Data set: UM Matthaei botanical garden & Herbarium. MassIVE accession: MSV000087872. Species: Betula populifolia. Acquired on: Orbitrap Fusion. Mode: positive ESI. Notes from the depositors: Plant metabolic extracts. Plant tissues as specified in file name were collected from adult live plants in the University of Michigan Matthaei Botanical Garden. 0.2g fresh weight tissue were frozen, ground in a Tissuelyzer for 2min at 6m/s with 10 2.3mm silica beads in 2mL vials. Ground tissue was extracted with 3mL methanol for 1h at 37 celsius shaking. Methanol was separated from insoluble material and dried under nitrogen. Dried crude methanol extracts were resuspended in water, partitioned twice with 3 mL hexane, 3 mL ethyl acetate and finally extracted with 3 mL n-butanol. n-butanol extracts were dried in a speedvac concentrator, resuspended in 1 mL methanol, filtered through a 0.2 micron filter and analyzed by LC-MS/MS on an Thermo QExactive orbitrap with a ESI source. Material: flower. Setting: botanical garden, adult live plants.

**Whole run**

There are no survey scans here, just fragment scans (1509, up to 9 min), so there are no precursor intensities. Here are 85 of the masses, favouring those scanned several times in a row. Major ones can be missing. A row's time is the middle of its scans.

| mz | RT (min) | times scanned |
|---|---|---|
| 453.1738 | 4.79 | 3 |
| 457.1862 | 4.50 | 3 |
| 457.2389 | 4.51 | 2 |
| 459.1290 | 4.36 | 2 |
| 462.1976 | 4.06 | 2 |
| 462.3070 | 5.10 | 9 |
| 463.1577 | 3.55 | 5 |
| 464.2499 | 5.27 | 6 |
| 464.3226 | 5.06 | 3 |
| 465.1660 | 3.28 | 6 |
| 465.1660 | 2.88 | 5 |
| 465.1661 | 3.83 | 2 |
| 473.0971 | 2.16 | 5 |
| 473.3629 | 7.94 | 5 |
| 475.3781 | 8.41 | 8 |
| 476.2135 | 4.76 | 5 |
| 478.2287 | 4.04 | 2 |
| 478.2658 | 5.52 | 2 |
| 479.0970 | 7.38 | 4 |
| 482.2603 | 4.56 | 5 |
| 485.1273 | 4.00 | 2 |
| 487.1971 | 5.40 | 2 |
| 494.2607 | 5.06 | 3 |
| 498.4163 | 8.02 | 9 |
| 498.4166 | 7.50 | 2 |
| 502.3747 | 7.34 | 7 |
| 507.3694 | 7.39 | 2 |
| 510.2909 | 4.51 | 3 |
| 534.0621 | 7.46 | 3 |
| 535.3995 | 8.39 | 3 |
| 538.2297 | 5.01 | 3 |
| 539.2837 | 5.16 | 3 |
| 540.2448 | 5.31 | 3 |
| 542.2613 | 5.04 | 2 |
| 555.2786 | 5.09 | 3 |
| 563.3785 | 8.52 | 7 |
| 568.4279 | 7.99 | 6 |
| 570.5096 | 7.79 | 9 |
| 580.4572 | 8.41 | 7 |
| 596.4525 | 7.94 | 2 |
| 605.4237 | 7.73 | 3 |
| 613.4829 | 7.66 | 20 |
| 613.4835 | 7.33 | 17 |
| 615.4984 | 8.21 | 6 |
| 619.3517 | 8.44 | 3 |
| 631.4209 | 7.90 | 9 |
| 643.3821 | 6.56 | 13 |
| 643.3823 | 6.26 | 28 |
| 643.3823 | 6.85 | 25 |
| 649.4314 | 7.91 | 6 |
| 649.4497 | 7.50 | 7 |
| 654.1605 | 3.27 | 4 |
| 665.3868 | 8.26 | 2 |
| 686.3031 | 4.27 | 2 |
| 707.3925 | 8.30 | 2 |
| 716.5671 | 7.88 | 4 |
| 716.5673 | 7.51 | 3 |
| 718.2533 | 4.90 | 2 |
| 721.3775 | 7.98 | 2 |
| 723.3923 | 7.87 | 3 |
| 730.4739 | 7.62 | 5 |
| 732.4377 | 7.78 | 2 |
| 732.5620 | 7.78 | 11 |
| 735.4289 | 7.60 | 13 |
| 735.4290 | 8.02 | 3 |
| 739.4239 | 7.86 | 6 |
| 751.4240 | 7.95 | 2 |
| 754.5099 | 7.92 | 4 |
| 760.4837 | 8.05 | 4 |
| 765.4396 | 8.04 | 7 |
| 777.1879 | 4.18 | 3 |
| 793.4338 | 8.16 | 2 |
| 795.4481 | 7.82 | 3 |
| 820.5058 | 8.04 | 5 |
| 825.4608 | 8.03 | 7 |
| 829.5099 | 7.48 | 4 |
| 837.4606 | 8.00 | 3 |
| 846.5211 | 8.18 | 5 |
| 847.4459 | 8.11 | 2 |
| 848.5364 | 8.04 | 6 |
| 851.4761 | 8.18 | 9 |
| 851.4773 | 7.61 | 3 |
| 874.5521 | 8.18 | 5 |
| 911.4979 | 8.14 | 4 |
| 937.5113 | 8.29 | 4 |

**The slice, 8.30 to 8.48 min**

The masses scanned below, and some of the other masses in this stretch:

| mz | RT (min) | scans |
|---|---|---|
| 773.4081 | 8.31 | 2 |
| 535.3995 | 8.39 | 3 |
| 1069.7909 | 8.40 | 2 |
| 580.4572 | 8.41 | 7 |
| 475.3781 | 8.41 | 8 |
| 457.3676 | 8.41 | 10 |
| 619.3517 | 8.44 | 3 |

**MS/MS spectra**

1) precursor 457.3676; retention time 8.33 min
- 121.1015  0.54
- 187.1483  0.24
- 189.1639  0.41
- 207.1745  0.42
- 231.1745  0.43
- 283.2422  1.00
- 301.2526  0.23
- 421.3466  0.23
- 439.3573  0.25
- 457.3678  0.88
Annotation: The ion is C30H49O3+.
Peak assignments:
- 121.1015 C9H13+
- 187.1483 C14H19+
- 189.1639 C14H21+
- 207.1745 C14H23O+
- 231.1745 C16H23O+
- 283.2422 C21H31+
- 301.2526 C21H33O+
- 421.3466 C30H45O+ (2 H2O lost)
- 439.3573 C30H47O2+ (H2O lost)
- 457.3678 C30H49O3+ precursor

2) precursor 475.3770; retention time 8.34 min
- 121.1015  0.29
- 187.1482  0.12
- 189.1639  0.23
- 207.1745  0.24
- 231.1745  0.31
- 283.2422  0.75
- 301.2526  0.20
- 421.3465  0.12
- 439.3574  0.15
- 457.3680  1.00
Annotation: The ion is C30H51O4+.
Peak assignments:
- 121.1015 C9H13+
- 187.1482 C14H19+
- 189.1639 C14H21+
- 207.1745 C14H23O+
- 231.1745 C16H23O+
- 283.2422 C21H31+
- 301.2526 C21H33O+
- 421.3465 C30H45O+ (3 H2O lost)
- 439.3574 C30H47O2+ (2 H2O lost)
- 457.3680 C30H49O3+ (H2O lost)

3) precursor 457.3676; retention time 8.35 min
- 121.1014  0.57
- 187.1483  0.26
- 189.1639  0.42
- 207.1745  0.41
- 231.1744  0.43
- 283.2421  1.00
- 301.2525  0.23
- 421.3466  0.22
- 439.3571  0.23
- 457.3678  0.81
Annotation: The ion is C30H49O3+.
Peak assignments:
- 121.1014 C9H13+
- 187.1483 C14H19+
- 189.1639 C14H21+
- 207.1745 C14H23O+
- 231.1744 C16H23O+
- 283.2421 C21H31+
- 301.2525 C21H33O+
- 421.3466 C30H45O+ (2 H2O lost)
- 439.3571 C30H47O2+ (H2O lost)
- 457.3678 C30H49O3+ precursor

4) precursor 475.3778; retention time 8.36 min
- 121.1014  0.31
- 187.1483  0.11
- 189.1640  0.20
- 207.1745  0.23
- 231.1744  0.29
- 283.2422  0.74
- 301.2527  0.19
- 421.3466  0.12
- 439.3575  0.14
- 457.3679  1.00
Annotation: The ion is C30H51O4+.
Peak assignments:
- 121.1014 C9H13+
- 187.1483 C14H19+
- 189.1640 C14H21+
- 207.1745 C14H23O+
- 231.1744 C16H23O+
- 283.2422 C21H31+
- 301.2527 C21H33O+
- 421.3466 C30H45O+ (3 H2O lost)
- 439.3575 C30H47O2+ (2 H2O lost)
- 457.3679 C30H49O3+ (H2O lost)

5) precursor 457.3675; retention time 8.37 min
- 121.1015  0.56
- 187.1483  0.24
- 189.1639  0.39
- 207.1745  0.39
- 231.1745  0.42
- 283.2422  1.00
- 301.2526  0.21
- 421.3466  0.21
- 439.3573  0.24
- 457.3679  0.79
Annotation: The ion is C30H49O3+.
Peak assignments:
- 121.1015 C9H13+
- 187.1483 C14H19+
- 189.1639 C14H21+
- 207.1745 C14H23O+
- 231.1745 C16H23O+
- 283.2422 C21H31+
- 301.2526 C21H33O+
- 421.3466 C30H45O+ (2 H2O lost)
- 439.3573 C30H47O2+ (H2O lost)
- 457.3679 C30H49O3+ precursor

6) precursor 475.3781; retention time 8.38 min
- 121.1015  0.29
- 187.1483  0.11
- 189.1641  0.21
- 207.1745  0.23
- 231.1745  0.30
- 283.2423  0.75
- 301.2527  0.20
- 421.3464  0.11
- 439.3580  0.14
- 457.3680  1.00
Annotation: The ion is C30H51O4+.
Peak assignments:
- 121.1015 C9H13+
- 187.1483 C14H19+
- 189.1641 C14H21+
- 207.1745 C14H23O+
- 231.1745 C16H23O+
- 283.2423 C21H31+
- 301.2527 C21H33O+
- 421.3464 C30H45O+ (3 H2O lost)
- 439.3580 C30H47O2+ (2 H2O lost)
- 457.3680 C30H49O3+ (H2O lost)

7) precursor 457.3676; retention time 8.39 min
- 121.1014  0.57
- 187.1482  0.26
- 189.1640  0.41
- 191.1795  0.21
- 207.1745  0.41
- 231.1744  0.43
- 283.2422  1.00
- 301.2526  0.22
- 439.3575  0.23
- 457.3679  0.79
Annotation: The ion is C30H49O3+.
Peak assignments:
- 121.1014 C9H13+
- 187.1482 C14H19+
- 189.1640 C14H21+
- 191.1795 C14H23+
- 207.1745 C14H23O+
- 231.1744 C16H23O+
- 283.2422 C21H31+
- 301.2526 C21H33O+
- 439.3575 C30H47O2+ (H2O lost)
- 457.3679 C30H49O3+ precursor

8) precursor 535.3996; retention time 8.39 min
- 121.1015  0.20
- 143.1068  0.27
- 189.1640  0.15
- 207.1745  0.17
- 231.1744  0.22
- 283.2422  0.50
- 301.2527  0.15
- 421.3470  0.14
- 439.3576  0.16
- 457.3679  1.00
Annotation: C32H55O6+; most likely C32H54O6 as [M+H]+. No structure assigned.
Peak assignments:
- 121.1015 C9H13+
- 143.1068 C8H15O2+
- 189.1640 C14H21+
- 207.1745 C14H23O+
- 231.1744 C16H23O+
- 283.2422 C21H31+
- 301.2527 C21H33O+
- 421.3470 C30H45O+
- 439.3576 C30H47O2+
- 457.3679 C30H49O3+ (C2H6O3 lost)

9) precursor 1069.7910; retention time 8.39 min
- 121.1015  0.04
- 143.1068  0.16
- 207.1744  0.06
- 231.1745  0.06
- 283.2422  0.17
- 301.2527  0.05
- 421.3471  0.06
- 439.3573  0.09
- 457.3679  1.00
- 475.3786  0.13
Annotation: Elutes with scan 8, and together they fit one molecule, C32H54O6, as [M+H]+ there and [2M+H]+ here. So this ion is probably C64H109O12+.
Peak assignments:
- 143.1068 C8H15O2+
- 207.1744 C14H23O+
- 231.1745 C16H23O+
- 283.2422 C21H31+
- 301.2527 C21H33O+
- 421.3471 C30H45O+
- 439.3573 C30H47O2+
- 457.3679 C30H49O3+
- 475.3786 C30H51O4+

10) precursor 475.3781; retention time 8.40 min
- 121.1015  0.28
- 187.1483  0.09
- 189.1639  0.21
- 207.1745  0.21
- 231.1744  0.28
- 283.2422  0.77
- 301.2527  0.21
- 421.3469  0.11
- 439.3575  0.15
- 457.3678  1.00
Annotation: The ion is C30H51O4+.
Peak assignments:
- 121.1015 C9H13+
- 187.1483 C14H19+
- 189.1639 C14H21+
- 207.1745 C14H23O+
- 231.1744 C16H23O+
- 283.2422 C21H31+
- 301.2527 C21H33O+
- 421.3469 C30H45O+ (3 H2O lost)
- 439.3575 C30H47O2+ (2 H2O lost)
- 457.3678 C30H49O3+ (H2O lost)

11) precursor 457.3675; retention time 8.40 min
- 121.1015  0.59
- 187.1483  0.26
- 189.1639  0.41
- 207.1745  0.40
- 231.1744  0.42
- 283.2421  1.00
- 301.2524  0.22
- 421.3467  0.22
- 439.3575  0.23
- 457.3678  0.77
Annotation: The ion is C30H49O3+.
Peak assignments:
- 121.1015 C9H13+
- 187.1483 C14H19+
- 189.1639 C14H21+
- 207.1745 C14H23O+
- 231.1744 C16H23O+
- 283.2421 C21H31+
- 301.2524 C21H33O+
- 421.3467 C30H45O+ (2 H2O lost)
- 439.3575 C30H47O2+ (H2O lost)
- 457.3678 C30H49O3+ precursor

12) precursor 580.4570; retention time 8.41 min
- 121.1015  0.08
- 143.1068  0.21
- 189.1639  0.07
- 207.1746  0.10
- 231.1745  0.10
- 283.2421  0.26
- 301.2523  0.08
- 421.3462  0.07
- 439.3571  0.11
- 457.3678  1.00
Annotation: C34H62NO6+; most likely C34H58O6 as [M+NH4]+. No structure assigned. Some main peaks are unassigned, so the spectrum may be mixed.

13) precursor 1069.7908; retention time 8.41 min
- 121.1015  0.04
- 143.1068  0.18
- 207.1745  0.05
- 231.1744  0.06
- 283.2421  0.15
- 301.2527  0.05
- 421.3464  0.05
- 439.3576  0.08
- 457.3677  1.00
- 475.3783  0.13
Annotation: Appears at about the same time as scan 8, and together they fit one molecule, C32H54O6, as [M+H]+ there and [2M+H]+ here. The ion is then C64H109O12+.
Peak assignments:
- 143.1068 C8H15O2+
- 207.1745 C14H23O+
- 231.1744 C16H23O+
- 283.2421 C21H31+
- 301.2527 C21H33O+
- 421.3464 C30H45O+
- 439.3576 C30H47O2+
- 457.3677 C30H49O3+
- 475.3783 C30H51O4+

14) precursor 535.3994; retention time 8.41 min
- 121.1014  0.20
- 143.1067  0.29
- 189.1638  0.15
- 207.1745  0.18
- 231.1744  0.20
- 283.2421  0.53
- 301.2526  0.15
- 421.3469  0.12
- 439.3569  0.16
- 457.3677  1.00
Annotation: C32H55O6+; most likely C32H54O6 as [M+H]+. No structure assigned.
Peak assignments:
- 121.1014 C9H13+
- 143.1067 C8H15O2+
- 189.1638 C14H21+
- 207.1745 C14H23O+
- 231.1744 C16H23O+
- 283.2421 C21H31+
- 301.2526 C21H33O+
- 421.3469 C30H45O+
- 439.3569 C30H47O2+
- 457.3677 C30H49O3+ (C2H6O3 lost)

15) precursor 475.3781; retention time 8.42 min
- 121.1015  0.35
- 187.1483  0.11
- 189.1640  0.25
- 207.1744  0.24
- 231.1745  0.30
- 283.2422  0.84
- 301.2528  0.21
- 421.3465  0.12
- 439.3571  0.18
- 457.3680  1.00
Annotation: The ion is C30H51O4+.
Peak assignments:
- 121.1015 C9H13+
- 187.1483 C14H19+
- 189.1640 C14H21+
- 207.1744 C14H23O+
- 231.1745 C16H23O+
- 283.2422 C21H31+
- 301.2528 C21H33O+
- 421.3465 C30H45O+ (3 H2O lost)
- 439.3571 C30H47O2+ (2 H2O lost)
- 457.3680 C30H49O3+ (H2O lost)

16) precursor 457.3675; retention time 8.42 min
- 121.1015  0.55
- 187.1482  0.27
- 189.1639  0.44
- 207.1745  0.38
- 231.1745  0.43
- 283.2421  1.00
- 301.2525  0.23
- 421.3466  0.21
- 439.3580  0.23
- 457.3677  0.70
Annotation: The ion is C30H49O3+.
Peak assignments:
- 121.1015 C9H13+
- 187.1482 C14H19+
- 189.1639 C14H21+
- 207.1745 C14H23O+
- 231.1745 C16H23O+
- 283.2421 C21H31+
- 301.2525 C21H33O+
- 421.3466 C30H45O+ (2 H2O lost)
- 439.3580 C30H47O2+ (H2O lost)
- 457.3677 C30H49O3+ precursor

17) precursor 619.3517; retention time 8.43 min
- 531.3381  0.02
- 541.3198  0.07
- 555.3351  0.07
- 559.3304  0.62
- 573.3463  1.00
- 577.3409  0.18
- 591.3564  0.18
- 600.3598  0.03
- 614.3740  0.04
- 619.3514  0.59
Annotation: Neutral losses: CO to 591.3564, C2H2O to 577.3409, CH2O2 to 573.3463, C2H4O2 to 559.3304. Candidate ion formulas, none certain: C40H47N2O4+, score 0.23; C31H55O10S+, score 0.10. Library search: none.

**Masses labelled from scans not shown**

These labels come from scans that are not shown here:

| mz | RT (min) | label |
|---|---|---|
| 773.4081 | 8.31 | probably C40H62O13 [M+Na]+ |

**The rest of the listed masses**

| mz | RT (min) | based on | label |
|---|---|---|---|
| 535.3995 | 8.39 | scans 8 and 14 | probably C32H54O6 [M+H]+ |
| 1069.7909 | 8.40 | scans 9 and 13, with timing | probably [2M+H]+ of the molecule that gives 535.3995 (C32H54O6) |
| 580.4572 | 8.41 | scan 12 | probably C34H58O6 [M+NH4]+ (the spectrum may be mixed) |
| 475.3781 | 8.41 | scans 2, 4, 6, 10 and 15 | C30H51O4+ |
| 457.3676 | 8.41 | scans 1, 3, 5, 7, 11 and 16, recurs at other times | C30H49O3+ (perhaps background, or a peak's tail) |
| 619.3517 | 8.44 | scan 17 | no label |

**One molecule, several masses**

- At 8.39 min, 2 masses probably come from one molecule, C32H54O6: 535.3995 [M+H]+ and 1069.7909 [2M+H]+.